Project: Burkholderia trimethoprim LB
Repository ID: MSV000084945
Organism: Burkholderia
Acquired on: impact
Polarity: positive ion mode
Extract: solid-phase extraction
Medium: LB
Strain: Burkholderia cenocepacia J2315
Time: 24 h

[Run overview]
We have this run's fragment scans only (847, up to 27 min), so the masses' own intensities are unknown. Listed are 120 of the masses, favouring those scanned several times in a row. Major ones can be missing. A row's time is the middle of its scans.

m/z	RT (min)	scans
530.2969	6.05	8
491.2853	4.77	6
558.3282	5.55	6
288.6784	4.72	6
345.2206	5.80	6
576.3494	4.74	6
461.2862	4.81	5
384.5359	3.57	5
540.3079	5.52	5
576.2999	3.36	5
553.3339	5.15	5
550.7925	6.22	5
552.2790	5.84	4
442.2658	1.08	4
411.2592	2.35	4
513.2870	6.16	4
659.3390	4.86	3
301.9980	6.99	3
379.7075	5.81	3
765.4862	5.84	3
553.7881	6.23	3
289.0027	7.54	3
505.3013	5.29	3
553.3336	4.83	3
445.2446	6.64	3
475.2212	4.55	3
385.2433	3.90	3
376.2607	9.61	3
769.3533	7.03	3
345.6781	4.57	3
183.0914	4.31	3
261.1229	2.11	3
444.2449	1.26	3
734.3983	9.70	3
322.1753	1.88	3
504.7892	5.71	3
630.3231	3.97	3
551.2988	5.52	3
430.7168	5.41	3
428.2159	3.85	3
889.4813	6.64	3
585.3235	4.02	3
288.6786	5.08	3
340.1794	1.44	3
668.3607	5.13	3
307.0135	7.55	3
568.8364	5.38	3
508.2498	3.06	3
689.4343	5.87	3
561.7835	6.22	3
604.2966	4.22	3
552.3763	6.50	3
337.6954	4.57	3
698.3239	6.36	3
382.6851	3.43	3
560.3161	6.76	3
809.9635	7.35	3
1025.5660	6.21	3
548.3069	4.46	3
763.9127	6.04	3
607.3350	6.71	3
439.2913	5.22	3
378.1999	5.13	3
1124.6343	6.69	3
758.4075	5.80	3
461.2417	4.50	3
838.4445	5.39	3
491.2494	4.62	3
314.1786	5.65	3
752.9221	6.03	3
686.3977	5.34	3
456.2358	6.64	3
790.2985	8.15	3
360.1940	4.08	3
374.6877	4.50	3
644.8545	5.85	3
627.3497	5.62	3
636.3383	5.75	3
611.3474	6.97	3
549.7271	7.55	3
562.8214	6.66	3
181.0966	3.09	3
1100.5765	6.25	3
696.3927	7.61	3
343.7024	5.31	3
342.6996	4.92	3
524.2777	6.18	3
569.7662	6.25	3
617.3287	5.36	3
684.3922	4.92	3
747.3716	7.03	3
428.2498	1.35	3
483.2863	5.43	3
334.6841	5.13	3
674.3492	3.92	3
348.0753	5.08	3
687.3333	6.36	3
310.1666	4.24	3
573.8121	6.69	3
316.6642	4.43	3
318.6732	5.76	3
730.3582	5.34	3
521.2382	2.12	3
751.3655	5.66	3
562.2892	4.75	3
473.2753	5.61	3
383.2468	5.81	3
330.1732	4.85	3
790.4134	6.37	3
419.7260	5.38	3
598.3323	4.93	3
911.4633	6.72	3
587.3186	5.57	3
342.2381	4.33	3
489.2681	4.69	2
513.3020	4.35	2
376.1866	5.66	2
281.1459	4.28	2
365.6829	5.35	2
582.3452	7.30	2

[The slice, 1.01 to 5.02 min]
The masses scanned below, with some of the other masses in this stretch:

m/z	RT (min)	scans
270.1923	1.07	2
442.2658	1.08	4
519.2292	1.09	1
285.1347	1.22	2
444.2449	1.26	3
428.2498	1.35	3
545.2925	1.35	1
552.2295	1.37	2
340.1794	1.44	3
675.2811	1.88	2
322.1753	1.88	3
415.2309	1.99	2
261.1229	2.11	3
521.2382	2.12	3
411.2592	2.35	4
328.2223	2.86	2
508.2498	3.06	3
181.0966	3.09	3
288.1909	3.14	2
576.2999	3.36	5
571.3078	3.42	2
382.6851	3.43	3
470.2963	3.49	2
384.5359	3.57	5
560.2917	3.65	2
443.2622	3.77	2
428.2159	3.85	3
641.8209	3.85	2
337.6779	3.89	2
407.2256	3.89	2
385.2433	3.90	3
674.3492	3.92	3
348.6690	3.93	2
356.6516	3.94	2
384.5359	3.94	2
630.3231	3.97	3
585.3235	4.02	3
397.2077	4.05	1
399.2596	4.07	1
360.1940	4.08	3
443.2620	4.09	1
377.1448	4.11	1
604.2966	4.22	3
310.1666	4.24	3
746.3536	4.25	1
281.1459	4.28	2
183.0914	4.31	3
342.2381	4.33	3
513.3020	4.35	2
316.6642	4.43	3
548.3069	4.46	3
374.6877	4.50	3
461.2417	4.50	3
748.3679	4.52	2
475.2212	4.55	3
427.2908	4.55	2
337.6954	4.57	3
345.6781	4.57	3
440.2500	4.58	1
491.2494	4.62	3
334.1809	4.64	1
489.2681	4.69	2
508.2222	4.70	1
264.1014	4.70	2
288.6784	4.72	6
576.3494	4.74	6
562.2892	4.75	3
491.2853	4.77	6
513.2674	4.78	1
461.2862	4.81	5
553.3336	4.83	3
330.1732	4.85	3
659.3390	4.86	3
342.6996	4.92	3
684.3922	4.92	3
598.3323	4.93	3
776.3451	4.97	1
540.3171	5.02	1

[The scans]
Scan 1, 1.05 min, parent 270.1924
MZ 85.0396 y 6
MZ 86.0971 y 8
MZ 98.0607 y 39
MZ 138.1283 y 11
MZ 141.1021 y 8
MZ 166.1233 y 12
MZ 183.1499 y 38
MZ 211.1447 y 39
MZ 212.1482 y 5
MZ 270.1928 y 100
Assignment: Likely formula C12H23N5O2 ([M+H]+, ion C12H24N5O2+). Class: Carboxylic acids and derivatives.
Structure candidates for C12H23N5O2 [M+H]+, most likely first:
cyclo(L-Leu-Arg), CC(C)CC1NC(=O)C(CCCNC(=N)N)NC1=O, p=0.44
CCC(C)C1NC(=O)C(CCCNC(=N)N)NC1=O (in silico), p=0.07
other, p=0.49
Annotated peaks:
270.1928: precursor
211.1447: C11H19N2O2+
183.1499: C10H19N2O+
166.1233: C10H16NO+
141.1021: C7H13N2O+
138.1283: C9H16N+
98.0607: C5H8NO+
86.0971: C5H12N+
85.0396: C3H5N2O+

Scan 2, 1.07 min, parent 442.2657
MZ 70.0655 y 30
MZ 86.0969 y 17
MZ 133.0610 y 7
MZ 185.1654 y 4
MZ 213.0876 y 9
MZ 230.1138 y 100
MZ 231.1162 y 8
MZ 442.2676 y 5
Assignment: Likely formula C20H35N5O6 ([M+H]+, ion C20H36N5O6+).
Structure candidates for C20H35N5O6 [M+H]+, most likely first:
CC(C)CC(N)C(=O)NC(C(=O)N1CCCC1C(=O)NC(CC(N)=O)C(=O)O)C(C)C (in silico), p=0.07
CCC(C)C(N)C(=O)NC(C(=O)N1CCCC1C(=O)NC(CC(N)=O)C(=O)O)C(C)C (in silico), p=0.04
other, p=0.89
Annotated peaks:
442.2676: precursor
230.1138: C9H16N3O4+
213.0876: C9H13N2O4+
185.1654: C10H21N2O+
133.0610: C4H9N2O3+
86.0969: C5H12N+
70.0655: C4H8N+

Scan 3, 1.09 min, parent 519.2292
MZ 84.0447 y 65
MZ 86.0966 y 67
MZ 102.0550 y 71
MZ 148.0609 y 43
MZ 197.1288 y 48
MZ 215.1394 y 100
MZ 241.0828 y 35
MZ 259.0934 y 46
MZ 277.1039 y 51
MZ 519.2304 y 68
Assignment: Likely formula C21H34N4O11 ([M+H]+, ion C21H35N4O11+). Class: Polypeptides.
Structure candidates for C21H34N4O11 [M+H]+, most likely first:
CC(C)CC(NC(=O)C(N)CCC(=O)O)C(=O)NC(CCC(=O)O)C(=O)NC(CCC(=O)O)C(=O)O (in silico), p=0.15
other, p=0.85
Annotated peaks:
519.2304: precursor
277.1039: C10H17N2O7+
259.0934: C10H15N2O6+
241.0828: C10H13N2O5+
215.1394: C10H19N2O3+
197.1288: C10H17N2O2+
148.0609: C5H10NO4+
102.0550: C4H8NO2+
86.0966: C5H12N+
84.0447: C4H6NO+

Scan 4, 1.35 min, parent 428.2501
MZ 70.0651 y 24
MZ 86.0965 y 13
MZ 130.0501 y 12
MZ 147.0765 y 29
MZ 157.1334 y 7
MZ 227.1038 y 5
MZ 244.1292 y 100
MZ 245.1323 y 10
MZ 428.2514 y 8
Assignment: Likely formula C19H33N5O6 ([M+H]+, ion C19H34N5O6+). Class: Polypeptides.
Structure candidates for C19H33N5O6 [M+H]+, most likely first:
CCC(C)C(NC(=O)C(C)N)C(=O)N1CCCC1C(=O)NC(CCC(N)=O)C(=O)O (in silico), p=0.10
CC(C)CC(NC(=O)C(C)N)C(=O)N1CCCC1C(=O)NC(CCC(N)=O)C(=O)O (in silico), p=0.07
other, p=0.83
Annotated peaks:
428.2514: precursor
244.1292: C10H18N3O4+
227.1038: C10H15N2O4+
157.1334: C8H17N2O+
147.0765: C5H11N2O3+
130.0501: C5H8NO3+
86.0965: C5H12N+
70.0651: C4H8N+

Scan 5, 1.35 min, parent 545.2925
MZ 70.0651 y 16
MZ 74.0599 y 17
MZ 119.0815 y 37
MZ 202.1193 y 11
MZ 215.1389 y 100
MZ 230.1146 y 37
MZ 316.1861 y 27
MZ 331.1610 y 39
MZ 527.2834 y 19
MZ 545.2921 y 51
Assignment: Likely formula C23H40N6O9 ([M+H]+, ion C23H41N6O9+).
Structure candidates for C23H40N6O9 [M+H]+, most likely first:
CC(C)C(NC(=O)C1CCCN1C(=O)C(NC(=O)C(CCC(N)=O)NC(=O)C(N)C(C)O)C(C)O)C(=O)O (in silico), p=0.22
other, p=0.78
Annotated peaks:
545.2921: precursor
527.2834: C23H39N6O8+
331.1610: C13H23N4O6+
230.1146: C9H16N3O4+
215.1389: C10H19N2O3+
202.1193: C8H16N3O3+
119.0815: C4H11N2O2+
74.0599: C3H8NO+
70.0651: C4H8N+

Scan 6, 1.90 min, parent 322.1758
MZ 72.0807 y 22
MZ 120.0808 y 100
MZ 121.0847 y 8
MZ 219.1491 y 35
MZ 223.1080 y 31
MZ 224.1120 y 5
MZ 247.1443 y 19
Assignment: [M+H]+ of C16H23N3O4; a weak lead is Val-Phe-Gly, CC(C)C(N)C(=O)NC(Cc1ccccc1)C(=O)NCC(=O)O or something close to it. Class: Polypeptides.
Structure candidates for C16H23N3O4 [M+H]+, most likely first:
Val-Phe-Gly, CC(C)C(N)C(=O)NC(Cc1ccccc1)C(=O)NCC(=O)O, p=0.46
other, p=0.54
Annotated peaks:
247.1443: C14H19N2O2+
223.1080: C11H15N2O3+
219.1491: C13H19N2O+
120.0808: C8H10N+
72.0807: C4H10N+

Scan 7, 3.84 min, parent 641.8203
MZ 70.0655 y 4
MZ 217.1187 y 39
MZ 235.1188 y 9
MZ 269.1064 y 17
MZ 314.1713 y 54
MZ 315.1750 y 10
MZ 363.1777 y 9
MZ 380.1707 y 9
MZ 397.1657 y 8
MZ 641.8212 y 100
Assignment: Low-mass fragments fit 70.0655 C4H8N+. Formula: undetermined. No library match.

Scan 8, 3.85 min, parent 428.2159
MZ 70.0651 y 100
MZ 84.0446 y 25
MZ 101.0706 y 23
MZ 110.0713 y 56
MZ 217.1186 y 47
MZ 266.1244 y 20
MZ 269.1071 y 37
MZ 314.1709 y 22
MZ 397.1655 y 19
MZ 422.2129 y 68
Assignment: Low-mass fragments fit 101.0706 C4H9N2O+, 84.0446 C4H6NO+, 70.0651 C4H8N+. Commonly read as 84.0446 (glutamate or glutamine fragment), 70.0651 (proline immonium), though other structures fit. Formula: undetermined. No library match.

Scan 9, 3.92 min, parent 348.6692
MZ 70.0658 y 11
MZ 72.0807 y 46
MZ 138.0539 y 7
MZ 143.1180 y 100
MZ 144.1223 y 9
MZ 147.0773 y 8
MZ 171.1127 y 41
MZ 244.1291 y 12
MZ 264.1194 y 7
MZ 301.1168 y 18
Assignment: Low-mass fragments fit 72.0807 C4H10N+, 70.0658 C4H8N+. Formula: undetermined. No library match.

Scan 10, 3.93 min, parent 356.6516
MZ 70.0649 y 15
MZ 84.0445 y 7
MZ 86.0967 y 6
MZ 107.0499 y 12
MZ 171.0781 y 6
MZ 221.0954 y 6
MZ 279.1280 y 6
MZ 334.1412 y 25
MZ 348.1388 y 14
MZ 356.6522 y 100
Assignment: Low-mass fragments fit 86.0967 C5H12N+, 84.0445 C4H6NO+, 70.0649 C4H8N+. Commonly read as 86.0967 (leucine or isoleucine immonium), 84.0445 (glutamate or glutamine fragment), 70.0649 (proline immonium), though other structures fit. Formula: undetermined. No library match.

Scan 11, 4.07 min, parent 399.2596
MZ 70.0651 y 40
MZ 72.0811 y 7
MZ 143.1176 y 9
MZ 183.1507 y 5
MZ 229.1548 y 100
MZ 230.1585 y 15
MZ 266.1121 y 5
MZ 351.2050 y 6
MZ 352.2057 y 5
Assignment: [M+H]+ of C19H34N4O5; a weak lead is CCC(C)C(NC(=O)C1CCCN1C(=O)C(NC(=O)C(C)N)C(C)C)C(=O)O or something close to it.
Structure candidates for C19H34N4O5 [M+H]+, most likely first:
CCC(C)C(NC(=O)C1CCCN1C(=O)C(NC(=O)C(C)N)C(C)C)C(=O)O, p=0.36
CC(C)CC(NC(=O)C1CCCN1C(=O)C(NC(=O)C(C)N)C(C)C)C(=O)O (in silico), p=0.03
other, p=0.61
Annotated peaks:
351.2050: C17H27N4O4+
229.1548: C11H21N2O3+
183.1507: C10H19N2O+
143.1176: C7H15N2O+
72.0811: C4H10N+
70.0651: C4H8N+

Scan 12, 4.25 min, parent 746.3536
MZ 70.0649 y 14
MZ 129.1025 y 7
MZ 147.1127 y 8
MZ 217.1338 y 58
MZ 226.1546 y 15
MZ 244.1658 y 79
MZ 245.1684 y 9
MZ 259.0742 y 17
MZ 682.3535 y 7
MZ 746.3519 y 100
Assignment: Likely formula C35H51N7O9S ([M+H]+, ion C35H52N7O9S+). Class: Polypeptides.
Structure candidates for C35H51N7O9S [M+H]+, most likely first:
CS(=O)CCC(NC(=O)C1CCC(=O)N1)C(=O)N1CCCC1C(=O)NC(Cc1ccccc1)C(=O)N1CCCC1C(=O)NC(CCCCN)C(=O)O (in silico), p=0.21
other, p=0.79
Annotated peaks:
746.3519: precursor
244.1658: C11H22N3O3+
226.1546: C11H20N3O2+
217.1338: C13H17N2O+
147.1127: C6H15N2O2+
129.1025: C6H13N2O+
70.0649: C4H8N+

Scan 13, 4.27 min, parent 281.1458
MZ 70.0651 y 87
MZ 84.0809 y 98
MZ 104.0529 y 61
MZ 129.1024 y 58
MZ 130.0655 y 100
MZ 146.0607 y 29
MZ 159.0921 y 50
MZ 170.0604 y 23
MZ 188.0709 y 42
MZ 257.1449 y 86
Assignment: Low-mass fragments fit 130.0655 C9H8N+, 84.0809 C5H10N+, 70.0651 C4H8N+. Commonly read as 130.0655 (indole methylene), 84.0809 (lysine or pipecolate immonium), 70.0651 (proline immonium), though other structures fit. Formula: undetermined. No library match.

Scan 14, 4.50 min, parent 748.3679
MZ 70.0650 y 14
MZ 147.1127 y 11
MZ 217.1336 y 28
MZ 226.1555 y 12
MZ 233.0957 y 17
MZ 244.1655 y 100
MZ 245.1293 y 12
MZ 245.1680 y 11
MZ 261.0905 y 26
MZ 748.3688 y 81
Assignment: [M+H]+ of C35H53N7O9S; probably CSCCC(NC(=O)C(N)CCC(=O)O)C(=O)N1CCCC1C(=O)NC(Cc1ccccc1)C(=O)N1CCCC1C(=O)NC(CCCCN)C(=O)O or a near isomer. Class: Polypeptides.
Annotated peaks:
748.3688: precursor
245.1293: C14H17N2O2+
244.1655: C11H22N3O3+
226.1555: C11H20N3O2+
217.1336: C13H17N2O+
147.1127: C6H15N2O2+
70.0650: C4H8N+

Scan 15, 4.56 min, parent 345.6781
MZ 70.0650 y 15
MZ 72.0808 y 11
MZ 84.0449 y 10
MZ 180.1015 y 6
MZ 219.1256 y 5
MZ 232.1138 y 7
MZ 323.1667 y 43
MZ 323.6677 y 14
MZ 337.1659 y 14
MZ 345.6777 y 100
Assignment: Low-mass fragments fit 84.0449 C4H6NO+, 72.0808 C4H10N+, 70.0650 C4H8N+. Commonly read as 84.0449 (glutamate or glutamine fragment), 70.0650 (proline immonium), though other structures fit. Formula: undetermined. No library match.

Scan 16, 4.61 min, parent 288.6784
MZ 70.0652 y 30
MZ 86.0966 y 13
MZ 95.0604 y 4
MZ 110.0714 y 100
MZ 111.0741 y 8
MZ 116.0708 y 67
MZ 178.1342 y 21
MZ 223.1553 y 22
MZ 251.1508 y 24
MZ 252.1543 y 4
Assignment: Low-mass fragments fit 86.0966 C5H12N+, 70.0652 C4H8N+. Commonly read as 70.0652 (proline immonium), though other structures fit. Formula: undetermined. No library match.

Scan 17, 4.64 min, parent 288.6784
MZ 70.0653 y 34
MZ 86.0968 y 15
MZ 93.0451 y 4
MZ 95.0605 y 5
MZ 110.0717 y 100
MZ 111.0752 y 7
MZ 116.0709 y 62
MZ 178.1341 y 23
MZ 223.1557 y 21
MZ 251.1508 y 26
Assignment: Low-mass fragments fit 86.0968 C5H12N+, 70.0653 C4H8N+. Commonly read as 70.0653 (proline immonium), though other structures fit. Formula: undetermined. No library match.

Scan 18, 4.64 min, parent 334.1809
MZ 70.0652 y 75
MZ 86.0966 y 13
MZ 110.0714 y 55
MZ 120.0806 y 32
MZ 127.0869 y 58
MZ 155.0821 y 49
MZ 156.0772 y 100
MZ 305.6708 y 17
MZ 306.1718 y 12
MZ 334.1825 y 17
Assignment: Low-mass fragments fit 86.0966 C5H12N+, 70.0652 C4H8N+. Commonly read as 70.0652 (proline immonium), though other structures fit. Formula: undetermined. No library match.

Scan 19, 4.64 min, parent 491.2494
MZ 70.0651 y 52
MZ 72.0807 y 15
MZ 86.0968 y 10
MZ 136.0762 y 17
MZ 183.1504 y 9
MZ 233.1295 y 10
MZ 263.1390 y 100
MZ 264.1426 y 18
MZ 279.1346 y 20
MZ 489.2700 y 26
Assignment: Likely formula C24H34N4O7 ([M+H]+, ion C24H35N4O7+).
Structure candidates for C24H34N4O7 [M+H]+, most likely first:
CC(C)C(NC(=O)C(N)CCC(=O)O)C(=O)N1CCCC1C(=O)NC(Cc1ccccc1)C(=O)O (in silico), p=0.10
CCC(C)C(NC(=O)C(N)CC(=O)O)C(=O)N1CCCC1C(=O)NC(Cc1ccccc1)C(=O)O, p=0.05
CC(C)C(N)C(=O)NC(CCC(=O)O)C(=O)N1CCCC1C(=O)NC(Cc1ccccc1)C(=O)O (in silico), p=0.04
other, p=0.81
Annotated peaks:
279.1346: C14H19N2O4+
263.1390: C14H19N2O3+
233.1295: C13H17N2O2+
183.1504: C10H19N2O+
136.0762: C8H10NO+
86.0968: C5H12N+
72.0807: C4H10N+
70.0651: C4H8N+

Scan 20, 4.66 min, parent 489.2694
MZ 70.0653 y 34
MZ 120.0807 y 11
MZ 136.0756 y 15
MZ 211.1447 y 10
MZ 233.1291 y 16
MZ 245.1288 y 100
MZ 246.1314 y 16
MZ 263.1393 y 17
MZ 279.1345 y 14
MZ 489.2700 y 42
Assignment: [M+H]+ of C25H36N4O6; a weak lead is CC(C)CC(N)C(=O)N1CCCC1C(=O)NC(Cc1ccc(O)cc1)C(=O)N1CCCC1C(=O)O or something close to it. Class: Polypeptides.
Structure candidates for C25H36N4O6 [M+H]+, most likely first:
CC(C)CC(N)C(=O)N1CCCC1C(=O)NC(Cc1ccc(O)cc1)C(=O)N1CCCC1C(=O)O, p=0.10
CCC(C)C(N)C(=O)N1CCCC1C(=O)NC(Cc1ccc(O)cc1)C(=O)N1CCCC1C(=O)O (in silico), p=0.03
other, p=0.87
Annotated peaks:
489.2700: precursor
279.1345: C14H19N2O4+
263.1393: C14H19N2O3+
245.1288: C14H17N2O2+
233.1291: C13H17N2O2+
211.1447: C11H19N2O2+
136.0756: C8H10NO+
120.0807: C8H10N+
70.0653: C4H8N+

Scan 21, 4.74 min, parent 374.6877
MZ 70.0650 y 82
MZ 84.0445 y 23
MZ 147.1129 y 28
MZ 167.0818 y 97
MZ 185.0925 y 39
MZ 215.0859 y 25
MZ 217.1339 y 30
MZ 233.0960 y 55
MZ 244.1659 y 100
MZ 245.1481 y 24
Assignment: Low-mass fragments fit 84.0445 C4H6NO+, 70.0650 C4H8N+. Commonly read as 84.0445 (glutamate or glutamine fragment), 70.0650 (proline immonium), though other structures fit. Formula: undetermined. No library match.

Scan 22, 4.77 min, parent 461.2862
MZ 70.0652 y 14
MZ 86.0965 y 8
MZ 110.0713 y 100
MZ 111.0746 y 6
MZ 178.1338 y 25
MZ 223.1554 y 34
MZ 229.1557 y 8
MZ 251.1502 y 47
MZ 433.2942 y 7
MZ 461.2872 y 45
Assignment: Low-mass fragments fit 86.0965 C5H12N+, 70.0652 C4H8N+. Formula: undetermined. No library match.

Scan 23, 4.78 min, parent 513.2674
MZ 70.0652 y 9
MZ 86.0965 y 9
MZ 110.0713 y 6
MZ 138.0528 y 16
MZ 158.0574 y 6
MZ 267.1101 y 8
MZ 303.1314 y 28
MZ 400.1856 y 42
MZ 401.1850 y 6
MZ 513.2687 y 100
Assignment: Likely formula C25H38N4O6 ([M+Na]+, ion C25H38N4NaO6+).
Structure candidates for C25H38N4O6 [M+Na]+, most likely first:
tyrosyl-l-valyl-l-prolyl-l-leucine, CC(C)CC(NC(=O)C1CCCN1C(=O)C(NC(=O)C(N)Cc1ccc(O)cc1)C(C)C)C(=O)O, p=0.12
CCC(C)C(NC(=O)C1CCCN1C(=O)C(NC(=O)C(N)Cc1ccc(O)cc1)C(C)C)C(=O)O (in silico), p=0.04
other, p=0.84
Annotated peaks:
513.2687: precursor
138.0528: C5H9NNaO2+
110.0713: C5H8N3+
86.0965: C5H12N+
70.0652: C4H8N+

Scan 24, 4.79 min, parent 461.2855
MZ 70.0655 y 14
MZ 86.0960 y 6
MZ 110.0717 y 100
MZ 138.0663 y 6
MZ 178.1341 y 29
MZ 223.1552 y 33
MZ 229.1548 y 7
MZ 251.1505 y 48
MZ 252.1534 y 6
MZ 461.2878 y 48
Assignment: Low-mass fragments fit 86.0960 C5H12N+, 70.0655 C4H8N+. Formula candidates: C22H41N2O8+, score 0.16. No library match.

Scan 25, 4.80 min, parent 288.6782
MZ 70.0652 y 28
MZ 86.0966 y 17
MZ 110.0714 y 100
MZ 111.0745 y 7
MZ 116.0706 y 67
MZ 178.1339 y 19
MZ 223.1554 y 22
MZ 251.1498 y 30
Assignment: Low-mass fragments fit 86.0966 C5H12N+, 70.0652 C4H8N+. Commonly read as 86.0966 (leucine or isoleucine immonium), 70.0652 (proline immonium), though other structures fit. Formula: undetermined. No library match.

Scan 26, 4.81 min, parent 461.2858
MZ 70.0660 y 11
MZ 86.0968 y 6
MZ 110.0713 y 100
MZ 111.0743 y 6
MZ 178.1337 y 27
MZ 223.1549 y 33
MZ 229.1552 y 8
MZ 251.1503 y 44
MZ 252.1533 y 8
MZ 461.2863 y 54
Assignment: Low-mass fragments fit 86.0968 C5H12N+, 70.0660 C4H8N+. Formula: undetermined. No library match.

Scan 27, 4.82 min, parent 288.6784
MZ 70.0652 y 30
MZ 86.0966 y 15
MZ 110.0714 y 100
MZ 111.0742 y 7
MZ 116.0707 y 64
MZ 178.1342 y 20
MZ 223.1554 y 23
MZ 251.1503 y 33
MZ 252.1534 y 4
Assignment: Low-mass fragments fit 86.0966 C5H12N+, 70.0652 C4H8N+. Commonly read as 70.0652 (proline immonium), though other structures fit. Formula: undetermined. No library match.

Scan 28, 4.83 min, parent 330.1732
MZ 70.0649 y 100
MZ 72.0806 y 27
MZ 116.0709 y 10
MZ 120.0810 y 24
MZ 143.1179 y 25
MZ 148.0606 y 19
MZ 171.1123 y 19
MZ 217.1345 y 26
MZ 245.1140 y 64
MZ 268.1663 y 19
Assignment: Low-mass fragments fit 120.0810 C8H10N+, 116.0709 C5H10NO2+, 72.0806 C4H10N+, 70.0649 C4H8N+. Commonly read as 120.0810 (phenylalanine immonium), 70.0649 (proline immonium), though other structures fit. Formula: undetermined. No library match.

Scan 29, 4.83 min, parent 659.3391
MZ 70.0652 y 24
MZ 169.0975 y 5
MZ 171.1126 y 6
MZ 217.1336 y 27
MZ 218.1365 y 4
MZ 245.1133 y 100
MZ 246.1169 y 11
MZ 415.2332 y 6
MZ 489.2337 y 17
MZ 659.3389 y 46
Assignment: [M+H]+ of C32H46N6O9; probably CC(NC(=O)C(N)C(C)C)C(=O)N1CCCC1C(=O)NC(Cc1ccccc1)C(=O)N1CCCC1C(=O)NC(CCC(=O)O)C(=O)O or a near isomer. Class: Carboxylic acids and derivatives.
Annotated peaks:
659.3389: precursor
217.1336: C13H17N2O+
171.1126: C8H15N2O2+
169.0975: C8H13N2O2+
70.0652: C4H8N+

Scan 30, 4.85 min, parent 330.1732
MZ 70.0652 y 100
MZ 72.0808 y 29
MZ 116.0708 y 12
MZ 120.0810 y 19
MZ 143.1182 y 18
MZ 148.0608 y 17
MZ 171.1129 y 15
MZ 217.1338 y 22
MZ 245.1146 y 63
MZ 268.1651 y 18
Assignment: Low-mass fragments fit 120.0810 C8H10N+, 116.0708 C5H10NO2+, 72.0808 C4H10N+, 70.0652 C4H8N+. Commonly read as 120.0810 (phenylalanine immonium), 70.0652 (proline immonium), though other structures fit. Formula: undetermined. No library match.

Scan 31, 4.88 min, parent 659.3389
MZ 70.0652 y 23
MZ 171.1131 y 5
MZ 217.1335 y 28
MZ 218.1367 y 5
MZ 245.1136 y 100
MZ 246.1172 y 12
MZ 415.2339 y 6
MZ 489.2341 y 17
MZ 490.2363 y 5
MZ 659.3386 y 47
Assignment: [M+H]+ of C32H46N6O9; probably CC(NC(=O)C(N)C(C)C)C(=O)N1CCCC1C(=O)NC(Cc1ccccc1)C(=O)N1CCCC1C(=O)NC(CCC(=O)O)C(=O)O or a near isomer. Class: Carboxylic acids and derivatives.
Annotated peaks:
659.3386: precursor
217.1335: C13H17N2O+
171.1131: C8H15N2O2+
70.0652: C4H8N+

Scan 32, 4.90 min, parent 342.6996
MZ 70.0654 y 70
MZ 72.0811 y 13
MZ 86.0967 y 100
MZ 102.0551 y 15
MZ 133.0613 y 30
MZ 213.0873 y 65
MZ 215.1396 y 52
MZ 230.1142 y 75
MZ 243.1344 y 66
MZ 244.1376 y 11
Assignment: Low-mass fragments fit 102.0551 C4H8NO2+, 86.0967 C5H12N+, 72.0811 C4H10N+, 70.0654 C4H8N+. Commonly read as 86.0967 (leucine or isoleucine immonium), 70.0654 (proline immonium), though other structures fit. Formula: undetermined. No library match.

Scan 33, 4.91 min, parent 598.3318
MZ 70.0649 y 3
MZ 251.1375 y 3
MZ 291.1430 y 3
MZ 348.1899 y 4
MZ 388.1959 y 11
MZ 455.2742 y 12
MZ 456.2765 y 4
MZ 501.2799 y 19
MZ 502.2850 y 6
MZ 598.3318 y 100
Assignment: Likely formula C28H45N7O6 ([M+Na]+, ion C28H45N7NaO6+). Class: Polypeptides.
Annotated peaks:
598.3318: precursor
70.0649: C4H8N+

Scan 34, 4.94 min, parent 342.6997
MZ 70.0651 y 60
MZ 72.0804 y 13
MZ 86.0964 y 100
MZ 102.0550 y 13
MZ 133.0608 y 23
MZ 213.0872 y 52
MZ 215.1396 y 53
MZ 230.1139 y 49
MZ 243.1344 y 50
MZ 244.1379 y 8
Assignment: Low-mass fragments fit 102.0550 C4H8NO2+, 86.0964 C5H12N+, 72.0804 C4H10N+, 70.0651 C4H8N+. Commonly read as 86.0964 (leucine or isoleucine immonium), 70.0651 (proline immonium), though other structures fit. Formula: undetermined. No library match.

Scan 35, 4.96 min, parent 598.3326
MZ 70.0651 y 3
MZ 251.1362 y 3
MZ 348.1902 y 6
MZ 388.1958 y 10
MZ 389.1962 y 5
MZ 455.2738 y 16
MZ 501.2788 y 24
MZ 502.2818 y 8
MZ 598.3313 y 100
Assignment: Likely formula C28H45N7O6 ([M+Na]+, ion C28H45N7NaO6+). Class: Polypeptides. A better scan would help confirm this.
Annotated peaks:
598.3313: precursor
70.0651: C4H8N+

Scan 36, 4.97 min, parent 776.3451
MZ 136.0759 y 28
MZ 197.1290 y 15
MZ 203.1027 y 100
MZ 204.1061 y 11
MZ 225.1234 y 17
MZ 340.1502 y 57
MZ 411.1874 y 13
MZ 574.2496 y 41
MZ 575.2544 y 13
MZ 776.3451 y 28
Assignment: Likely formula C35H49N7O13 ([M+H]+, ion C35H50N7O13+).
Structure candidates for C35H49N7O13 [M+H]+, most likely first:
CC(C)CC(NC(=O)C1CCC(=O)N1)C(=O)NC(CC(=O)O)C(=O)NC(C)C(=O)NC(Cc1ccc(O)cc1)C(=O)N1CCCC1C(=O)NC(CO)C(=O)O (in silico), p=0.15
other, p=0.85
Annotated peaks:
776.3451: precursor
225.1234: C11H17N2O3+
197.1290: C10H17N2O2+
136.0759: C8H10NO+

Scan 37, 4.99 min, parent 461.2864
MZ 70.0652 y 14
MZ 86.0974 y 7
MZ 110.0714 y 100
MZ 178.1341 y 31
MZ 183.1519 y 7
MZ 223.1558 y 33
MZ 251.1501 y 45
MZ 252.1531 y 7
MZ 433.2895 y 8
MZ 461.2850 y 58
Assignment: Low-mass fragments fit 86.0974 C5H12N+, 70.0652 C4H8N+. Formula candidates: C22H41N2O8+, score 0.12. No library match.

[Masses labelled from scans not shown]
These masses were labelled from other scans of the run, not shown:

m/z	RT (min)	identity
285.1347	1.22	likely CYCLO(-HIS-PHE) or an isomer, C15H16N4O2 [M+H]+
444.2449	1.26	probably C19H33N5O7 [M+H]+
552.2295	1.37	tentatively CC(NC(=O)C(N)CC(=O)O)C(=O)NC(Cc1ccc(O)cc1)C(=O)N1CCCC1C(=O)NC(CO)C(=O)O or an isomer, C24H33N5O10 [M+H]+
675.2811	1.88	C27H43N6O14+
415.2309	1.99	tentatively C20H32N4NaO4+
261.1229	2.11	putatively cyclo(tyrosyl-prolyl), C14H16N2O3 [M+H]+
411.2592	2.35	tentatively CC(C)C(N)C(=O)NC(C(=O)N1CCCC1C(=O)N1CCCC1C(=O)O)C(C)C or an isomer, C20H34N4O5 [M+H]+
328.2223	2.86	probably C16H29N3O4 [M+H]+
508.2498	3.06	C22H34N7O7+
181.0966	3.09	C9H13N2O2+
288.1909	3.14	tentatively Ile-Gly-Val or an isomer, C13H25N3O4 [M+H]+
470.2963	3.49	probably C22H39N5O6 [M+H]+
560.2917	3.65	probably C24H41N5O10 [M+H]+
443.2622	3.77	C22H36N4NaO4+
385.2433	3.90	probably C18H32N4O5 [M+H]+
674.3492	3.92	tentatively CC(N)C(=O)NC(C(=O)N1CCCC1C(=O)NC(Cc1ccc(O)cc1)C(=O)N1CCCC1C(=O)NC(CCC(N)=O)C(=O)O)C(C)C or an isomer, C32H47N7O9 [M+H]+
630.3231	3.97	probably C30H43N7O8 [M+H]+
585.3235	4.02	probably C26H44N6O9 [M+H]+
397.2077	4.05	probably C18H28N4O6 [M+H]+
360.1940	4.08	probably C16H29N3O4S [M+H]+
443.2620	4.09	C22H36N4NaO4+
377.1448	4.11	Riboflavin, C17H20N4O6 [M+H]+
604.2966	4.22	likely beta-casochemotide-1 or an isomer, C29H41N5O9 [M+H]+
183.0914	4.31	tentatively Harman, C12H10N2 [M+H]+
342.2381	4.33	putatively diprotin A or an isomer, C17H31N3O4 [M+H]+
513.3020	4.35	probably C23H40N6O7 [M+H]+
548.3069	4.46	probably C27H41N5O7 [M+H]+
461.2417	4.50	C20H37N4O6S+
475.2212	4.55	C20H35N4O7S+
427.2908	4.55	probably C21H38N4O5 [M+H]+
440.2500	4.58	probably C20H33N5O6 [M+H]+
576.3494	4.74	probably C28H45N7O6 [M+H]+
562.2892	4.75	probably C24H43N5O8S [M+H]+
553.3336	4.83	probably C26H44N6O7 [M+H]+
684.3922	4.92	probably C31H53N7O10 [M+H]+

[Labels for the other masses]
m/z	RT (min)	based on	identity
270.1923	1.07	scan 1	probably C12H23N5O2 [M+H]+
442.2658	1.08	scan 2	probably C20H35N5O6 [M+H]+
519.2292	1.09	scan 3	probably C21H34N4O11 [M+H]+
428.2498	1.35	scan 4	probably C19H33N5O6 [M+H]+
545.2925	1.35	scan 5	probably C23H40N6O9 [M+H]+
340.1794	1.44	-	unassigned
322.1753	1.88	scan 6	tentatively Val-Phe-Gly or an isomer, C16H23N3O4 [M+H]+
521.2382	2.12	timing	probably [2M+H]+ of the molecule that gives 261.1229 (putatively cyclo(tyrosyl-prolyl))
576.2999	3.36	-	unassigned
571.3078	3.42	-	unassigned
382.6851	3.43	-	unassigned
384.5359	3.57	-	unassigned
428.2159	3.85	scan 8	unassigned
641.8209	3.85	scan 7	unassigned
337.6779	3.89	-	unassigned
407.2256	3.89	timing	probably [M+Na]+ of the molecule that gives 385.2433 (C18H32N4O5)
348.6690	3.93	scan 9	unassigned
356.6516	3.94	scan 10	unassigned
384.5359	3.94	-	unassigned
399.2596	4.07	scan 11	tentatively CCC(C)C(NC(=O)C1CCCN1C(=O)C(NC(=O)C(C)N)C(C)C)C(=O)O or an isomer, C19H34N4O5 [M+H]+
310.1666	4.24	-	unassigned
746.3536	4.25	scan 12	probably C35H51N7O9S [M+H]+
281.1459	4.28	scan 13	unassigned
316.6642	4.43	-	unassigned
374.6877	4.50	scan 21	unassigned
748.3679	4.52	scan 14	likely CSCCC(NC(=O)C(N)CCC(=O)O)C(=O)N1CCCC1C(=O)NC(Cc1ccccc1)C(=O)N1CCCC1C(=O)NC(CCCCN)C(=O)O or an isomer, C35H53N7O9S [M+H]+
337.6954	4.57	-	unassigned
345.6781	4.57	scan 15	unassigned
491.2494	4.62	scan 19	probably C24H34N4O7 [M+H]+
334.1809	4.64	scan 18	unassigned
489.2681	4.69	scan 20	tentatively CC(C)CC(N)C(=O)N1CCCC1C(=O)NC(Cc1ccc(O)cc1)C(=O)N1CCCC1C(=O)O or an isomer, C25H36N4O6 [M+H]+
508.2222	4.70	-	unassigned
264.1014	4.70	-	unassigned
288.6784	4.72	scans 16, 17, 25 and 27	unassigned
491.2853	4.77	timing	probably [M+H]+ of the molecule that gives 513.2674 (C25H38N4O6)
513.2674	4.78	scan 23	probably C25H38N4O6 [M+Na]+
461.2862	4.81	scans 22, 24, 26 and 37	unassigned
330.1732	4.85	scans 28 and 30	unassigned
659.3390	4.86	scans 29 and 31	likely CC(NC(=O)C(N)C(C)C)C(=O)N1CCCC1C(=O)NC(Cc1ccccc1)C(=O)N1CCCC1C(=O)NC(CCC(=O)O)C(=O)O or an isomer, C32H46N6O9 [M+H]+
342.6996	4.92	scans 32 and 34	unassigned
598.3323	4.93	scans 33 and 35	probably C28H45N7O6 [M+Na]+
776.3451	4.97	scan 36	probably C35H49N7O13 [M+H]+
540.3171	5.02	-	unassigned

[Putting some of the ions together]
- At 2.11 min, 2 masses probably come from one molecule, putatively cyclo(tyrosyl-prolyl) (C14H16N2O3): 261.1229 [M+H]+ and 521.2382 [2M+H]+.
- At 3.90 min, 2 masses probably come from one molecule, C18H32N4O5: 385.2433 [M+H]+ and 407.2256 [M+Na]+.
- At 4.78 min, 2 masses probably come from one molecule, C25H38N4O6: 513.2674 [M+Na]+ and 491.2853 [M+H]+.